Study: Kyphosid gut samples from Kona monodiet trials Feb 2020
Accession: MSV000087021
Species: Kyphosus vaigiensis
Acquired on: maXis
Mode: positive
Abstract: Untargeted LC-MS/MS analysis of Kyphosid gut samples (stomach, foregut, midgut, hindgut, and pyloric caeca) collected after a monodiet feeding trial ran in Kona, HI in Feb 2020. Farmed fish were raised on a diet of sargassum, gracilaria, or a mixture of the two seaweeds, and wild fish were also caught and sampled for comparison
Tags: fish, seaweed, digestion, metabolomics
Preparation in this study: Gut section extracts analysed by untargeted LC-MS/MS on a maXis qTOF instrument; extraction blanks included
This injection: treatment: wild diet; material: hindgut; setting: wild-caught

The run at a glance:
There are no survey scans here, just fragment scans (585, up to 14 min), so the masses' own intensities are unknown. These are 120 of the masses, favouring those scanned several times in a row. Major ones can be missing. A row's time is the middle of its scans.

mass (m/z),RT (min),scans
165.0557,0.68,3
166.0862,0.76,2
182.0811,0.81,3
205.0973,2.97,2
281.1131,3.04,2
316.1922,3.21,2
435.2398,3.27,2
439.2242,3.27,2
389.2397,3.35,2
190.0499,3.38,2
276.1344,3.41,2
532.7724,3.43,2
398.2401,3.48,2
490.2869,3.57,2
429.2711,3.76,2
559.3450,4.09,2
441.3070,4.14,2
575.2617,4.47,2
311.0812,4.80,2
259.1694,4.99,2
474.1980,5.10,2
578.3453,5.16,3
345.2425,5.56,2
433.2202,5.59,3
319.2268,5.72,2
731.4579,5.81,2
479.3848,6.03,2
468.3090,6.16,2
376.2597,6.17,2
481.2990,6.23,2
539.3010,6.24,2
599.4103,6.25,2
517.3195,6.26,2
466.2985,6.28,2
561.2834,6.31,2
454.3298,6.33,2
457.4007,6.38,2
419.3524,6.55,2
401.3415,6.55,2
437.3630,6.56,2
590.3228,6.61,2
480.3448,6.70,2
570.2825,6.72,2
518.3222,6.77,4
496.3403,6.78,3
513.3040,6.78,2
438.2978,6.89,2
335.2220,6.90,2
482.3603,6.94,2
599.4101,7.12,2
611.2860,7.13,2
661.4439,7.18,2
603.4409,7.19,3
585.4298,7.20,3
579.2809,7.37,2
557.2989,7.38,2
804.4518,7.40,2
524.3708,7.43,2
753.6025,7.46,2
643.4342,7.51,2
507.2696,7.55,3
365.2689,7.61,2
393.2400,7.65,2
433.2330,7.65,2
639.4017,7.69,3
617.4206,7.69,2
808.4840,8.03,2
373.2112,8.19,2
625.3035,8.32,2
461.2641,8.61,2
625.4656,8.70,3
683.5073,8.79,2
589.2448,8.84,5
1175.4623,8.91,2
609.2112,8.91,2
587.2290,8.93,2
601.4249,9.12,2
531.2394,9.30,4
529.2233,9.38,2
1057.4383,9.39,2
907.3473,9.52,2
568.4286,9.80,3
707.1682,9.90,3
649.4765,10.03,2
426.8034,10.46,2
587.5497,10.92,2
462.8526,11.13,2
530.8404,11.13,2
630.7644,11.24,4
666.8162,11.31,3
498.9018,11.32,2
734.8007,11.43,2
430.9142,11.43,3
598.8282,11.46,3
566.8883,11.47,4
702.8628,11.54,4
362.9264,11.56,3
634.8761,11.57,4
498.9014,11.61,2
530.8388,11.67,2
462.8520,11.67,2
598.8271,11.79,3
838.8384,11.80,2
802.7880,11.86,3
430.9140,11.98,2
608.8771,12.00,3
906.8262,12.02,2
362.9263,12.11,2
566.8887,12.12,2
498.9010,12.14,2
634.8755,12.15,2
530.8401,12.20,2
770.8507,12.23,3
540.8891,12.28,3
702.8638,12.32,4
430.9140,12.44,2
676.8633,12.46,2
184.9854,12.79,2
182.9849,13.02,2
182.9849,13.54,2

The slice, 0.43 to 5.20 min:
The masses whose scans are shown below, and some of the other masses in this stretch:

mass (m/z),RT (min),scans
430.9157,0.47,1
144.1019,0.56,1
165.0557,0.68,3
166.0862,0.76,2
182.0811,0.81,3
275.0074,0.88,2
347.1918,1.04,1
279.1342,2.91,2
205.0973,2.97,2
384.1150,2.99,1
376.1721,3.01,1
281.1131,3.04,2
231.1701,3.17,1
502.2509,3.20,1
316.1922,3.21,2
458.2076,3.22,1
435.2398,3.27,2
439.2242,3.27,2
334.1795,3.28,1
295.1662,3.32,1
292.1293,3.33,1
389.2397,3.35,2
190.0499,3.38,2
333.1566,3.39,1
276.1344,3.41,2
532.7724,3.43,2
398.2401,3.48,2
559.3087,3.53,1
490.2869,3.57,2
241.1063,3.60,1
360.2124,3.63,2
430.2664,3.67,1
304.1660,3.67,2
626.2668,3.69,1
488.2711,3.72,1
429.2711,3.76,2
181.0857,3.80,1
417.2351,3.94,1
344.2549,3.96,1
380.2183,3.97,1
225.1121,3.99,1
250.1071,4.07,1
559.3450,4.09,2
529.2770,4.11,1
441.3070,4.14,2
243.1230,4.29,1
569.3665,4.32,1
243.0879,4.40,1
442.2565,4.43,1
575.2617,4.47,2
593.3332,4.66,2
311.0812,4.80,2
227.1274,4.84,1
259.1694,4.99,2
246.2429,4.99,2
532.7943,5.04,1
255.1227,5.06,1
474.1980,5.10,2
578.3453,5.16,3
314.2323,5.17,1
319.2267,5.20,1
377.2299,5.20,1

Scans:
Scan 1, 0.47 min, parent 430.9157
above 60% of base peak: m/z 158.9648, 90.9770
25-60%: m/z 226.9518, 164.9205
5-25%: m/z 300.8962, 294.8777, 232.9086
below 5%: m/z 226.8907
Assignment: Reads as salt cluster ion. Confidence 0.84.

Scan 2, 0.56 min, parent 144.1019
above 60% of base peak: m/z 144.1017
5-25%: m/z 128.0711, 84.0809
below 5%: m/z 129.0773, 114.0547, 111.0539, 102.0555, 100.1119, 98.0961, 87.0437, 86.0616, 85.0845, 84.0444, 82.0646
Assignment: Ion formula C7H14NO2+; adduct and structure open. Confidence 1.00.
Fragment ions: m/z 82.0646 C5H8N+ loss of C2H6O2; m/z 84.0444 C4H6NO+ loss of C3H8O; m/z 84.0809 C5H10N+ loss of C2H4O2; m/z 87.0437 C4H7O2+ loss of C3H7N; m/z 98.0961 C6H12N+ loss of CH2O2; m/z 100.1119 C6H14N+ loss of CO2; m/z 102.0555 C4H8NO2+ loss of C3H6; m/z 114.0547 C5H8NO2+ loss of C2H6; m/z 128.0711 C6H10NO2+ loss of CH4; m/z 144.1017 C7H14NO2+ (precursor)

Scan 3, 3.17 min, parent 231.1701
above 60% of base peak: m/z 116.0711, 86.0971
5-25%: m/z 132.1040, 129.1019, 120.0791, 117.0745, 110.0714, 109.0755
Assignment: Ion C11H23N2O3+, likely [M+H]+ of C11H22N2O3; structure open. Confidence 0.96.
Fragment ions: m/z 86.0971 C5H12N+ loss of C6H11NO3; m/z 109.0755 C6H9N2+; m/z 116.0711 C5H10NO2+ loss of C6H13NO; m/z 129.1019 C6H13N2O+ loss of C5H10O2

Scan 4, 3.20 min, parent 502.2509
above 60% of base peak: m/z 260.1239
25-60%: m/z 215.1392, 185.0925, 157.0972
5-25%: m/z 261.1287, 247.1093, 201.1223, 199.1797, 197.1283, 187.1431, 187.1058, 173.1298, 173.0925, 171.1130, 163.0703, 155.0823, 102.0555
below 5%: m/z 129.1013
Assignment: Ion C21H36N5O9+, likely [M+H]+ of C21H35N5O9; structure open. Confidence 0.96. Likely class: Polypeptides.
Fragment ions: m/z 102.0555 C4H8NO2+; m/z 155.0823 C7H11N2O2+; m/z 157.0972 C7H13N2O2+; m/z 171.1130 C8H15N2O2+; m/z 173.0925 C7H13N2O3+; m/z 185.0925 C8H13N2O3+; m/z 197.1283 C10H17N2O2+; m/z 215.1392 C10H19N2O3+; m/z 260.1239 C10H18N3O5+
Ranked candidates for C21H35N5O9 [M+H]+: CCC(C)C(NC(=O)C(N)CCC(=O)O)C(=O)N1CCCC1C(=O)NC(CO)C(=O)NCC(=O)O (in silico), p=11%; CC(C)CC(NC(=O)C(N)CCC(=O)O)C(=O)N1CCCC1C(=O)NC(CO)C(=O)NCC(=O)O (in silico), p=10%; none of these, p=79%

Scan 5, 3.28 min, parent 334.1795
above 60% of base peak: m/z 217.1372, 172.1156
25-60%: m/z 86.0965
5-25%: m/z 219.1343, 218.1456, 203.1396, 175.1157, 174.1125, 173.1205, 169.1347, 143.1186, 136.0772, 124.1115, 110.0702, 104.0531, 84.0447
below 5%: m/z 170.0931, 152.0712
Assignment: Ion C14H28N3O4S+, likely [M+H]+ of C14H27N3O4S; structure open. Confidence 0.97.
Fragment ions: m/z 84.0447 C4H6NO+; m/z 86.0965 C5H12N+; m/z 104.0531 C4H10NS+; m/z 124.1115 C8H14N+; m/z 143.1186 C7H15N2O+ loss of C7H13NO3S; m/z 152.0712 C8H10NO2+; m/z 170.0931 C7H12N3O2+ loss of C7H16O2S; m/z 172.1156 C9H18NS+ loss of C5H10N2O4; m/z 174.1125 C8H16NO3+ loss of C6H12N2OS; m/z 175.1157 C9H19OS+ loss of C5H9N3O3; m/z 203.1396 C9H19N2O3+ loss of C5H9NOS; m/z 217.1372 C10H21N2OS+ loss of C4H7NO3; m/z 219.1343 C9H19N2O4+ loss of C5H9NS
Ranked candidates for C14H27N3O4S [M+H]+: Met-Leu-Ala, CSCCC(N)C(=O)NC(CC(C)C)C(=O)NC(C)C(=O)O, p=8%; Met-Ile-Ala, CCC(C)C(NC(=O)C(N)CCSC)C(=O)NC(C)C(=O)O, p=5%; none of these, p=87%

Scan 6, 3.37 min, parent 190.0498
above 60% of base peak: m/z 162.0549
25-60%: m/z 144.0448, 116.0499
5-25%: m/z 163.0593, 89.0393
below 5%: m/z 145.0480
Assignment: [M+H]+ of Kynurenic acid (C10H7NO3); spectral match. c12ccccc1[nH]c(C(=O)O)cc2=O The spectrum does not separate it from 1-oxo-1,2-dihydroisoquinoline-3-carboxylic acid (O=C(O)c1cc2ccccc2c(=O)[nH]1).
Fragment ions: m/z 89.0393 C7H5+ loss of C3H3NO3; m/z 116.0499 C8H6N+ loss of C2H2O3; m/z 144.0448 C9H6NO+ loss of CH2O2; m/z 162.0549 C9H8NO2+ loss of CO

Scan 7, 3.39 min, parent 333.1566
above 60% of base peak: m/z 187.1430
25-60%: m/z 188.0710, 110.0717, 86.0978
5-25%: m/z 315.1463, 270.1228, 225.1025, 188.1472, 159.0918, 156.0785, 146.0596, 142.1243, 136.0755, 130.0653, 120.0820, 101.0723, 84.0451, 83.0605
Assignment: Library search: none. No formula scored well. Mass differences fit H2O to 315.1463. Low-mass fragments fit 159.0918 C10H11N2+, 136.0755 C8H10NO+, 130.0653 C9H8N+, 110.0717 C5H8N3+, 83.0605 C4H7N2+.

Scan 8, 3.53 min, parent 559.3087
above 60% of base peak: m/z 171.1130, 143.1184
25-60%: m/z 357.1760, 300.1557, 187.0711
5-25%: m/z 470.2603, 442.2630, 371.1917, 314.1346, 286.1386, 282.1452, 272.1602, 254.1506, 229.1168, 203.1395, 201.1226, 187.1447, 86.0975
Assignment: Ion C24H43N6O9+, likely [M+H]+ of C24H42N6O9; structure open. Confidence 0.90.
Fragment ions: m/z 86.0975 C5H12N+; m/z 143.1184 C7H15N2O+; m/z 171.1130 C8H15N2O2+; m/z 187.0711 C7H11N2O4+; m/z 187.1447 C9H19N2O2+; m/z 203.1395 C9H19N2O3+; m/z 229.1168 C8H15N5O3+•; m/z 254.1506 C12H20N3O3+; m/z 272.1602 C12H22N3O4+; m/z 282.1452 C13H20N3O4+; m/z 286.1386 C10H18N6O4+•; m/z 300.1557 C13H22N3O5+; m/z 314.1346 C13H20N3O6+; m/z 357.1760 C15H25N4O6+; m/z 371.1917 C16H27N4O6+ loss of C8H16N2O3; m/z 470.2603 C21H36N5O7+ loss of C3H7NO2

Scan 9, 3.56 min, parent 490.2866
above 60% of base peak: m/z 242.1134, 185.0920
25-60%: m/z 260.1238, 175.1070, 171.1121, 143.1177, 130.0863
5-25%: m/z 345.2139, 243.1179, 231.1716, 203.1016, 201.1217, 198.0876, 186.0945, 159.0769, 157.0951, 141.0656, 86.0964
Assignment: Ion C21H40N5O8+, likely [M+H]+ of C21H39N5O8; structure open. Confidence 0.95. Likely class: Polypeptides.
Fragment ions: m/z 86.0964 C5H12N+; m/z 130.0863 C6H12NO2+; m/z 141.0656 C6H9N2O2+; m/z 143.1177 C7H15N2O+; m/z 159.0769 C6H11N2O3+; m/z 171.1121 C8H15N2O2+; m/z 175.1070 C7H15N2O3+; m/z 185.0920 C8H13N2O3+; m/z 198.0876 C8H12N3O3+; m/z 231.1716 C11H23N2O3+; m/z 242.1134 C10H16N3O4+; m/z 260.1238 C10H18N3O5+; m/z 345.2139 C15H29N4O5+ loss of C6H11NO3

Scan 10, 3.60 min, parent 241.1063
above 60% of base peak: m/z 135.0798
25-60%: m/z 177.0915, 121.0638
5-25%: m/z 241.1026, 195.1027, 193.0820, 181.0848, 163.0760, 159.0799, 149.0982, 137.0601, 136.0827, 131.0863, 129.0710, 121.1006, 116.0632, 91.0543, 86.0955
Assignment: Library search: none. No formula scored well. Mass differences fit C2H4O2 to 181.0848. Low-mass fragments fit 137.0601 C8H9O2+, 91.0543 C7H7+.

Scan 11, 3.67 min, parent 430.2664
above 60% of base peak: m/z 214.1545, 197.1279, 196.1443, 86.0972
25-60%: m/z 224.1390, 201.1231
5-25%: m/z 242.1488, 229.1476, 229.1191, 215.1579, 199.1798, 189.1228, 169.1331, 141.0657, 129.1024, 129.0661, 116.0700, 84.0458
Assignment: Ion C19H36N5O6+, likely [M+H]+ of C19H35N5O6; structure open. Confidence 0.97.
Fragment ions: m/z 86.0972 C5H12N+; m/z 116.0700 C5H10NO2+; m/z 129.0661 C5H9N2O2+; m/z 129.1024 C6H13N2O+; m/z 141.0657 C6H9N2O2+; m/z 169.1331 C9H17N2O+; m/z 189.1228 C8H17N2O3+; m/z 196.1443 C10H18N3O+; m/z 197.1279 C10H17N2O2+; m/z 201.1231 C9H17N2O3+; m/z 214.1545 C10H20N3O2+; m/z 224.1390 C11H18N3O2+; m/z 229.1191 C10H17N2O4+
Ranked candidates for C19H35N5O6 [M+H]+: CC(C)CC(NC(=O)C(N)CCC(N)=O)C(=O)NC(CC(C)C)C(=O)NCC(=O)O, p=15%; none of these, p=85%

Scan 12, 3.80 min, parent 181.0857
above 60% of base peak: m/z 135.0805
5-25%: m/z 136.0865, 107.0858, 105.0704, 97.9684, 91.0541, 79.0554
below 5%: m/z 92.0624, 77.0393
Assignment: Ion C10H13O3+, likely [M+H]+ of C10H12O3; structure open. Confidence 0.98.
Fragment ions: m/z 77.0393 C6H5+ loss of C4H8O3; m/z 91.0541 C7H7+ loss of C3H6O3; m/z 105.0704 C8H9+ loss of C2H4O3; m/z 107.0858 C8H11+ loss of C2H2O3; m/z 135.0805 C9H11O+ loss of CH2O2

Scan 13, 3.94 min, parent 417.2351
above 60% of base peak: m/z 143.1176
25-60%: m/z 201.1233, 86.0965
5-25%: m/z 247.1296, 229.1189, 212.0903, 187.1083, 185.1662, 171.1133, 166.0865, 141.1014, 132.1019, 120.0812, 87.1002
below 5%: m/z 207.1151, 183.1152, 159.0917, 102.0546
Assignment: Ion C18H33N4O7+, likely [M+H]+ of C18H32N4O7; structure open. Confidence 0.96. Likely class: Polypeptides.
Fragment ions: m/z 86.0965 C5H12N+; m/z 102.0546 C4H8NO2+; m/z 120.0812 C8H10N+; m/z 132.1019 C6H14NO2+; m/z 143.1176 C7H15N2O+; m/z 159.0917 C10H11N2+; m/z 166.0865 C9H12NO2+; m/z 171.1133 C8H15N2O2+; m/z 187.1083 C8H15N2O3+; m/z 201.1233 C9H17N2O3+; m/z 212.0903 C8H12N4O3+•; m/z 229.1189 C10H17N2O4+ loss of C8H16N2O3; m/z 247.1296 C10H19N2O5+ loss of C8H14N2O2

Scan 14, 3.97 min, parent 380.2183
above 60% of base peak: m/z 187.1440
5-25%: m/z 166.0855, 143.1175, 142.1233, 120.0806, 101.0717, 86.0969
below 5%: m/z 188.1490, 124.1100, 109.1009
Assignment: Ion C19H30N3O5+, likely [M+H]+ of C19H29N3O5; structure open. Confidence 0.98. Likely class: Polypeptides.
Fragment ions: m/z 86.0969 C5H12N+; m/z 101.0717 C4H9N2O+; m/z 109.1009 C8H13+; m/z 120.0806 C8H10N+; m/z 142.1233 C8H16NO+; m/z 143.1175 C7H15N2O+; m/z 166.0855 C9H12NO2+; m/z 187.1440 C9H19N2O2+ loss of C10H11NO3
Ranked candidates for C19H29N3O5 [M+H]+: Thr-Ile-Phe, CCC(C)C(NC(=O)C(N)C(C)O)C(=O)NC(Cc1ccccc1)C(=O)O, p=44%; Thr-Leu-Phe, CC(C)CC(NC(=O)C(N)C(C)O)C(=O)NC(Cc1ccccc1)C(=O)O, p=7%; none of these, p=49%

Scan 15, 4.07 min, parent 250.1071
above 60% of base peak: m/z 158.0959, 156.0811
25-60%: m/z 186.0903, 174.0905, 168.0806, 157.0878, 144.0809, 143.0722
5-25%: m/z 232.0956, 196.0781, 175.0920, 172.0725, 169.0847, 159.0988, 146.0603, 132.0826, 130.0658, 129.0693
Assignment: Tentative composition C13H16NO4+. Confidence 0.77.
Fragment ions: m/z 129.0693 C10H9+ loss of C3H7NO4; m/z 130.0658 C9H8N+ loss of C4H8O4; m/z 143.0722 C10H9N+•; m/z 144.0809 C10H10N+ loss of C3H6O4; m/z 146.0603 C9H8NO+ loss of C4H8O3; m/z 156.0811 C11H10N+ loss of C2H6O4; m/z 157.0878 C11H11N+•; m/z 158.0959 C11H12N+ loss of C2H4O4; m/z 168.0806 C12H10N+; m/z 174.0905 C11H12NO+ loss of C2H4O3

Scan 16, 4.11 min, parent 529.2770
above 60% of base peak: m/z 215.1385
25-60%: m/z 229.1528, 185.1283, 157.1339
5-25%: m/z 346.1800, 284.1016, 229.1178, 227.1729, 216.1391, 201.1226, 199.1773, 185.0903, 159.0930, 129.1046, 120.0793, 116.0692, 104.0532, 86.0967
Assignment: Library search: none. No formula scored well. Low-mass fragments fit 157.1339 C8H17N2O+, 86.0967 C5H12N+.

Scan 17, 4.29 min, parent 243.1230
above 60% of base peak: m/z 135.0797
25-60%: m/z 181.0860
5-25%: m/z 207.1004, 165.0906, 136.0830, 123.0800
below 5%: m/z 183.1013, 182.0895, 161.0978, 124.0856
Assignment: Tentative composition C12H19O5+. This ion alone may not settle the call. Confidence 0.89.
Fragment ions: m/z 123.0800 C8H11O+ loss of C4H8O4; m/z 135.0797 C9H11O+ loss of C3H8O4; m/z 165.0906 C10H13O2+ loss of C2H6O3; m/z 181.0860 C10H13O3+ loss of C2H6O2; m/z 183.1013 C10H15O3+ loss of C2H4O2

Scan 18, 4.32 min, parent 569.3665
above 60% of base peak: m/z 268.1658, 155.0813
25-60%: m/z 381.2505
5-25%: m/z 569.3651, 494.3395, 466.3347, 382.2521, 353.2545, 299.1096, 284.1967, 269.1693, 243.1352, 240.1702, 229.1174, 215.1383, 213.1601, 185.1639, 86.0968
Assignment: Ion C27H49N6O7+, likely [M+H]+ of C27H48N6O7; structure open. Confidence 0.95.
Fragment ions: m/z 86.0968 C5H12N+; m/z 155.0813 C7H11N2O2+; m/z 213.1601 C11H21N2O2+; m/z 229.1174 C8H15N5O3+•; m/z 240.1702 C12H22N3O2+; m/z 243.1352 C12H15N6+; m/z 268.1658 C13H22N3O3+; m/z 284.1967 C14H26N3O3+; m/z 299.1096 C10H15N6O5+; m/z 381.2505 C19H33N4O4+ loss of C8H16N2O3; m/z 569.3651 C27H49N6O7+ (precursor)

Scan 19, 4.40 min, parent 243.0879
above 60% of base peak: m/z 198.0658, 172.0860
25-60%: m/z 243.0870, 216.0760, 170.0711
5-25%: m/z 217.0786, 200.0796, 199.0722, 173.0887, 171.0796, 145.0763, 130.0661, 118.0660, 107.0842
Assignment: [M+H]+ of lumichrome (C12H10N4O2); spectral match. Cc1cc2nc3[nH]c(=O)[nH]c(=O)c3nc2cc1C. Belongs to Organoheterocyclic compounds / Pteridines and derivatives.
Fragment ions: m/z 118.0660 C8H8N+ loss of C4H3N3O2; m/z 130.0661 C9H8N+ loss of C3H3N3O2; m/z 145.0763 C9H9N2+ loss of C3H2N2O2; m/z 170.0711 C10H8N3+ loss of C2H3NO2; m/z 198.0658 C11H8N3O+ loss of CH3NO; m/z 216.0760 C11H10N3O2+ loss of HCN; m/z 243.0870 C12H11N4O2+ (precursor)

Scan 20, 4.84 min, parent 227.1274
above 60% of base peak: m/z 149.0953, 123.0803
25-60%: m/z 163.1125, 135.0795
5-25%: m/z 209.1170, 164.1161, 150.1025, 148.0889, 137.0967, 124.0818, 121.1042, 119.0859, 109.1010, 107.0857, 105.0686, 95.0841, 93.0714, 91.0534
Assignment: Ion C12H19O4+, likely [M+H]+ of C12H18O4; structure open. Confidence 0.79.
Fragment ions: m/z 91.0534 C7H7+ loss of C5H12O4; m/z 107.0857 C8H11+ loss of C4H8O4; m/z 109.1010 C8H13+ loss of C4H6O4; m/z 119.0859 C9H11+ loss of C3H8O4; m/z 123.0803 C8H11O+ loss of C4H8O3; m/z 137.0967 C9H13O+ loss of C3H6O3; m/z 149.0953 C10H13O+ loss of C2H6O3; m/z 163.1125 C11H15O+ loss of CH2O2 + H2O; m/z 209.1170 C12H17O3+ loss of H2O
Ranked candidates for C12H18O4 [M+H]+: 12-hydroxyjasmonic acid, O=C(O)CC1CCC(=O)C1CC=CCCO, p=10%; Cc1c(CCC(=O)O)oc(CC(C)O)c1C (in silico), p=3%; none of these, p=87%

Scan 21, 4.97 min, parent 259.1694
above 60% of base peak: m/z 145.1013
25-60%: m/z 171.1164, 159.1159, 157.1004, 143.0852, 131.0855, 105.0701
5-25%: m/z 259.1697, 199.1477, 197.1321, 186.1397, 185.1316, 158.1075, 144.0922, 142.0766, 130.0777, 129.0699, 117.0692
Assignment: Ion formula C17H23O2+; adduct and structure open. Confidence 1.00.
Fragment ions: m/z 105.0701 C8H9+ loss of C9H14O2; m/z 117.0692 C9H9+ loss of C8H14O2; m/z 129.0699 C10H9+ loss of C7H14O2; m/z 130.0777 C10H10+•; m/z 131.0855 C10H11+ loss of C7H12O2; m/z 143.0852 C11H11+ loss of C6H12O2; m/z 145.1013 C11H13+ loss of C6H10O2; m/z 157.1004 C12H13+ loss of C5H10O2; m/z 171.1164 C13H15+ loss of C4H8O2; m/z 186.1397 C14H18+•; m/z 197.1321 C15H17+ loss of C2H6O2; m/z 199.1477 C15H19+ loss of C2H4O2; m/z 259.1697 C17H23O2+ (precursor)

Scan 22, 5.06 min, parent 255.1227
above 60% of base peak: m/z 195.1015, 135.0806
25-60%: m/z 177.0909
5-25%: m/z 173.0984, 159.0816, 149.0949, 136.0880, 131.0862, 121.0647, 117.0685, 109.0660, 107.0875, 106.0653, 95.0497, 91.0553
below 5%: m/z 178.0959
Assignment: Ion C13H19O5+, likely [M+H]+ of C13H18O5; structure open. Confidence 0.91.
Fragment ions: m/z 91.0553 C7H7+ loss of C6H12O5; m/z 95.0497 C6H7O+ loss of C7H12O4; m/z 121.0647 C8H9O+ loss of C5H10O4; m/z 131.0862 C10H11+ loss of C3H8O5; m/z 135.0806 C9H11O+ loss of C4H8O4; m/z 159.0816 C11H11O+; m/z 177.0909 C11H13O2+ loss of C2H6O3; m/z 195.1015 C11H15O3+ loss of C2H4O2
Ranked candidates for C13H18O5 [M+H]+: 3,4-dimethyl-5-carboxyethyl-2-furanbutanoic acid, Cc1c(CCCC(=O)O)oc(CCC(=O)O)c1C, p=26%; 4-methyl-5-carboxyethyl-2-furanpentanoic acid, Cc1cc(CCCCC(=O)O)oc1CCC(=O)O, p=11%; CC1CCC2CC(=O)OC3OC4CCC1C23OO4, p=9%; CC12CCC3CCCC4CC(=O)OC(O1)C34OO2, p=5%; CC12OCCC3(CCCC4CC(=O)OCC43O1)O2, p=4%; none of these, p=45%

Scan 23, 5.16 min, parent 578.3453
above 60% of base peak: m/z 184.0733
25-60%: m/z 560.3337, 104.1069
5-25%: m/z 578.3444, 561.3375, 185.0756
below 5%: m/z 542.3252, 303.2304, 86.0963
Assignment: Ion C28H53NO9P+, likely [M+H]+ of C28H52NO9P; structure open. Confidence 0.99. Likely class: Glycerophospholipids.
Fragment ions: m/z 104.1069 C5H14NO+; m/z 184.0733 C5H15NO4P+; m/z 542.3252 C28H49NO7P+ loss of 2 H2O; m/z 560.3337 C28H51NO8P+ loss of H2O; m/z 578.3444 C28H53NO9P+ (precursor)

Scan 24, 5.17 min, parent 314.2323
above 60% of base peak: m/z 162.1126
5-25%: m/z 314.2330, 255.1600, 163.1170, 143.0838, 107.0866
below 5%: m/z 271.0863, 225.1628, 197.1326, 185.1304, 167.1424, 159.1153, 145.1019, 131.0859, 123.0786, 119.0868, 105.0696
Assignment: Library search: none. Candidate ion formulas, none certain: C17H32NO4+ 0.55. Under C17H32NO4+: peaks explained: 255.1600 C14H23O4+, 197.1326 C15H17+, 162.1126 C7H16NO3+, 131.0859 C10H11+, 107.0866 C8H11+. Mass differences fit C3H9N to 255.1600.

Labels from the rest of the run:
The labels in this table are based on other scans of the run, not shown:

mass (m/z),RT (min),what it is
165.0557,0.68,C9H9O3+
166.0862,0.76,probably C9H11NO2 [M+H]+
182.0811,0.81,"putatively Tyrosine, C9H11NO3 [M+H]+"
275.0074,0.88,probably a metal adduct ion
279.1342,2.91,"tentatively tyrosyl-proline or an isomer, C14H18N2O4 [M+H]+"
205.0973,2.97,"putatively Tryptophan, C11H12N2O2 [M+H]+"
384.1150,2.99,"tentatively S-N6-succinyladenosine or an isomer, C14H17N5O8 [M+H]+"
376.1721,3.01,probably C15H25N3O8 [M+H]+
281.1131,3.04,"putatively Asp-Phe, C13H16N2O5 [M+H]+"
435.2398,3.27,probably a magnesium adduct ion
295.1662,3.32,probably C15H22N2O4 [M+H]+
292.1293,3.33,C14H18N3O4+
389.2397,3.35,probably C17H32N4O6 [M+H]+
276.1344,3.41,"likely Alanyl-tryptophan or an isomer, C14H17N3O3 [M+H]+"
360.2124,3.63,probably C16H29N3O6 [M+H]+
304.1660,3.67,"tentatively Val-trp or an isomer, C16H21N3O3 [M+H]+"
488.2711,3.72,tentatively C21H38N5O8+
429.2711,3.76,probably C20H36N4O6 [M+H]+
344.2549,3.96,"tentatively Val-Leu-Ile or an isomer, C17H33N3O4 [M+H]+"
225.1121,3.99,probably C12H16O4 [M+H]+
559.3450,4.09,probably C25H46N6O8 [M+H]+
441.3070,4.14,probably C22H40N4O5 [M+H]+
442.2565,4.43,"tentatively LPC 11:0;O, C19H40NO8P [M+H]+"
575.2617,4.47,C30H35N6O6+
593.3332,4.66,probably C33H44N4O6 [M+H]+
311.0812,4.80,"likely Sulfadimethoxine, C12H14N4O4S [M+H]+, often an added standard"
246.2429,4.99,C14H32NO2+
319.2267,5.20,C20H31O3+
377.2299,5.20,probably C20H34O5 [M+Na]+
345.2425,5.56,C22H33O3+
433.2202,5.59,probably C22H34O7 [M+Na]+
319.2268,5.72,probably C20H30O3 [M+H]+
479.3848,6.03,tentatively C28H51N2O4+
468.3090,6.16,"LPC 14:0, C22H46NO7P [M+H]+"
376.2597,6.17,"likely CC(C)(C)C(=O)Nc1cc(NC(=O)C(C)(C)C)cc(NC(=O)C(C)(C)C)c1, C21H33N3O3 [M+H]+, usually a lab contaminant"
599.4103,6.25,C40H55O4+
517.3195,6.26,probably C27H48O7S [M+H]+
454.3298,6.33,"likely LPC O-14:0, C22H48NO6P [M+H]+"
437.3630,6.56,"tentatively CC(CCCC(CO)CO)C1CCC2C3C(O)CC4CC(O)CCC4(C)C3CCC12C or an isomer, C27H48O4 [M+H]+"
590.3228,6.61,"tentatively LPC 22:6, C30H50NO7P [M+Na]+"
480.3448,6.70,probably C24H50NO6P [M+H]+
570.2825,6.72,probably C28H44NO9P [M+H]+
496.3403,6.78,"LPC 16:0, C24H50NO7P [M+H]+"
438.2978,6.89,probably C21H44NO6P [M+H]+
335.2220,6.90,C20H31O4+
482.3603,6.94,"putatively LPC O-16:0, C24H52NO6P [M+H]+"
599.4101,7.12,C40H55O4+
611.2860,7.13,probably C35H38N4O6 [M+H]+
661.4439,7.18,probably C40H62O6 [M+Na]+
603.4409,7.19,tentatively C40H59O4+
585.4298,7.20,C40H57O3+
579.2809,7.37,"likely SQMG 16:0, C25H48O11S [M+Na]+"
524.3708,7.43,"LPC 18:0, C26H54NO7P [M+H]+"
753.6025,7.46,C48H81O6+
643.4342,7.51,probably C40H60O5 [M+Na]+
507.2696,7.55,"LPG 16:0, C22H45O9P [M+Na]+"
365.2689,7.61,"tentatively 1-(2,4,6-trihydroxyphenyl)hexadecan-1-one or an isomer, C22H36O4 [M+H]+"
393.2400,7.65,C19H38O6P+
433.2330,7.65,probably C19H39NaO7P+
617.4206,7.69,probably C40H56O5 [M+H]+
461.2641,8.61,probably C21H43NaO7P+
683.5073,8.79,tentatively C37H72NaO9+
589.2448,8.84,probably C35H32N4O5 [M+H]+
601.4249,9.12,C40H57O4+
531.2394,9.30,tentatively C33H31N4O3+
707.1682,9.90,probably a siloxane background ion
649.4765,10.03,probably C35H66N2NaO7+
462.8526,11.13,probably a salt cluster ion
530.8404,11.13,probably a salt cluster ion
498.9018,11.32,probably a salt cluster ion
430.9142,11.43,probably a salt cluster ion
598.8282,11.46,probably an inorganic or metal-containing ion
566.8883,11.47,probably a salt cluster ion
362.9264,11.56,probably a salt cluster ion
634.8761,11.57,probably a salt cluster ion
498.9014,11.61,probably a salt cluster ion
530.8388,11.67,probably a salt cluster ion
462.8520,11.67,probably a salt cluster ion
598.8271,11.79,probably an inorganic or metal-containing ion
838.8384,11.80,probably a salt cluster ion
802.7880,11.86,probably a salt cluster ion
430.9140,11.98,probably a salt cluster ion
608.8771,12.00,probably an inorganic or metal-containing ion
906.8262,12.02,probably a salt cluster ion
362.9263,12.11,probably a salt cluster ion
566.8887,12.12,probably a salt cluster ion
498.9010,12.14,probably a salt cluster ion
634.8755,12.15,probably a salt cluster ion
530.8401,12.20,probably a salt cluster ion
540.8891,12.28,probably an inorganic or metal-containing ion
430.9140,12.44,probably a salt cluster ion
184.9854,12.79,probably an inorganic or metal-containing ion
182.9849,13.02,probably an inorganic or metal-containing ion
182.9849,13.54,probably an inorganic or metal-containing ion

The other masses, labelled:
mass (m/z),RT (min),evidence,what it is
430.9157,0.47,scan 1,probably a salt cluster ion
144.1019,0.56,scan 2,C7H14NO2+
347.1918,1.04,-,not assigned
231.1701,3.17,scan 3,probably C11H22N2O3 [M+H]+
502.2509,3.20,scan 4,probably C21H35N5O9 [M+H]+
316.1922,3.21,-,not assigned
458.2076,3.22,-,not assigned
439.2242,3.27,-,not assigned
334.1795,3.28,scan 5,probably C14H27N3O4S [M+H]+
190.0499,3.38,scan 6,"putatively Kynurenic acid or an isomer, C10H7NO3 [M+H]+"
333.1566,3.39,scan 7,not assigned
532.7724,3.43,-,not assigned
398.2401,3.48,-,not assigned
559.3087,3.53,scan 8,probably C24H42N6O9 [M+H]+
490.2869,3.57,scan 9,probably C21H39N5O8 [M+H]+
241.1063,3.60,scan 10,not assigned
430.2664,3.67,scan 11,probably C19H35N5O6 [M+H]+
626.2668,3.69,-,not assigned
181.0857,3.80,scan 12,probably C10H12O3 [M+H]+
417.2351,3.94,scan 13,probably C18H32N4O7 [M+H]+
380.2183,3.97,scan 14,probably C19H29N3O5 [M+H]+
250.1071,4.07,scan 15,tentatively C13H16NO4+
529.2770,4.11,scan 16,not assigned
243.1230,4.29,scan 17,tentatively C12H19O5+
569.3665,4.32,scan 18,probably C27H48N6O7 [M+H]+
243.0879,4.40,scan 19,"putatively lumichrome, C12H10N4O2 [M+H]+"
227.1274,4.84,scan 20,probably C12H18O4 [M+H]+
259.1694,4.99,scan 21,C17H23O2+
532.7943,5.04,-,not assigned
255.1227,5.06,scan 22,probably C13H18O5 [M+H]+
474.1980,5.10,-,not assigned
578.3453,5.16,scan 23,probably C28H52NO9P [M+H]+
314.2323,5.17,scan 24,not assigned
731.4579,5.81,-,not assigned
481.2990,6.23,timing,probably [M+H-2H2O]+ of the molecule that gives 517.3195 (C27H48O7S)
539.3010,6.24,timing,probably [M+Na]+ of the molecule that gives 517.3195 (C27H48O7S)
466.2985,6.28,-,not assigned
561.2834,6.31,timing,probably [M+2Na-H]+ of the molecule that gives 517.3195 (C27H48O7S)
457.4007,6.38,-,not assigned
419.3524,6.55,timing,probably [M+H-H2O]+ of the molecule that gives 437.3630 (C27H48O4)
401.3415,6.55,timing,probably [M+H-2H2O]+ of the molecule that gives 437.3630 (C27H48O4)
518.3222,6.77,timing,probably [M+Na]+ of the molecule that gives 496.3403 (LPC 16:0)
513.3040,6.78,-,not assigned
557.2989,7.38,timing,probably [M+H]+ of the molecule that gives 579.2809 (likely SQMG 16:0)
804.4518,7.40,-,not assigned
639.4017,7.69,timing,probably [M+Na]+ of the molecule that gives 617.4206 (C40H56O5)
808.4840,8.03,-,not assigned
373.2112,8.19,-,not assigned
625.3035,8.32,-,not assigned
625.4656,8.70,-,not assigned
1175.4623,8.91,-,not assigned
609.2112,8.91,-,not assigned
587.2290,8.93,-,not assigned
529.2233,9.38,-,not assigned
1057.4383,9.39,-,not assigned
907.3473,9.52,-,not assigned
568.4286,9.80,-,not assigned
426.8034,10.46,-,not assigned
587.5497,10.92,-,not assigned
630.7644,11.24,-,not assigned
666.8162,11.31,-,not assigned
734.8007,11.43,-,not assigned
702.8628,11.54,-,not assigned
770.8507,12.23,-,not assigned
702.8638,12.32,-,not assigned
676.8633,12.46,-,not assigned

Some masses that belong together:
- At 6.26 min, 4 masses probably come from one molecule, C27H48O7S: 517.3195 [M+H]+, 539.3010 [M+Na]+, 481.2990 [M+H-2H2O]+ and 561.2834 [M+2Na-H]+.
- At 6.56 min, 3 masses probably come from one molecule, tentatively CC(CCCC(CO)CO)C1CCC2C3C(O)CC4CC(O)CCC4(C)C3CCC12C or an isomer (C27H48O4): 437.3630 [M+H]+, 419.3524 [M+H-H2O]+ and 401.3415 [M+H-2H2O]+.
- At 6.78 min, 2 masses probably come from one molecule, LPC 16:0 (C24H50NO7P): 496.3403 [M+H]+ and 518.3222 [M+Na]+.
- At 7.37 min, 2 masses probably come from one molecule, likely SQMG 16:0 (C25H48O11S): 579.2809 [M+Na]+ and 557.2989 [M+H]+.
- At 7.69 min, 2 masses probably come from one molecule, C40H56O5: 617.4206 [M+H]+ and 639.4017 [M+Na]+.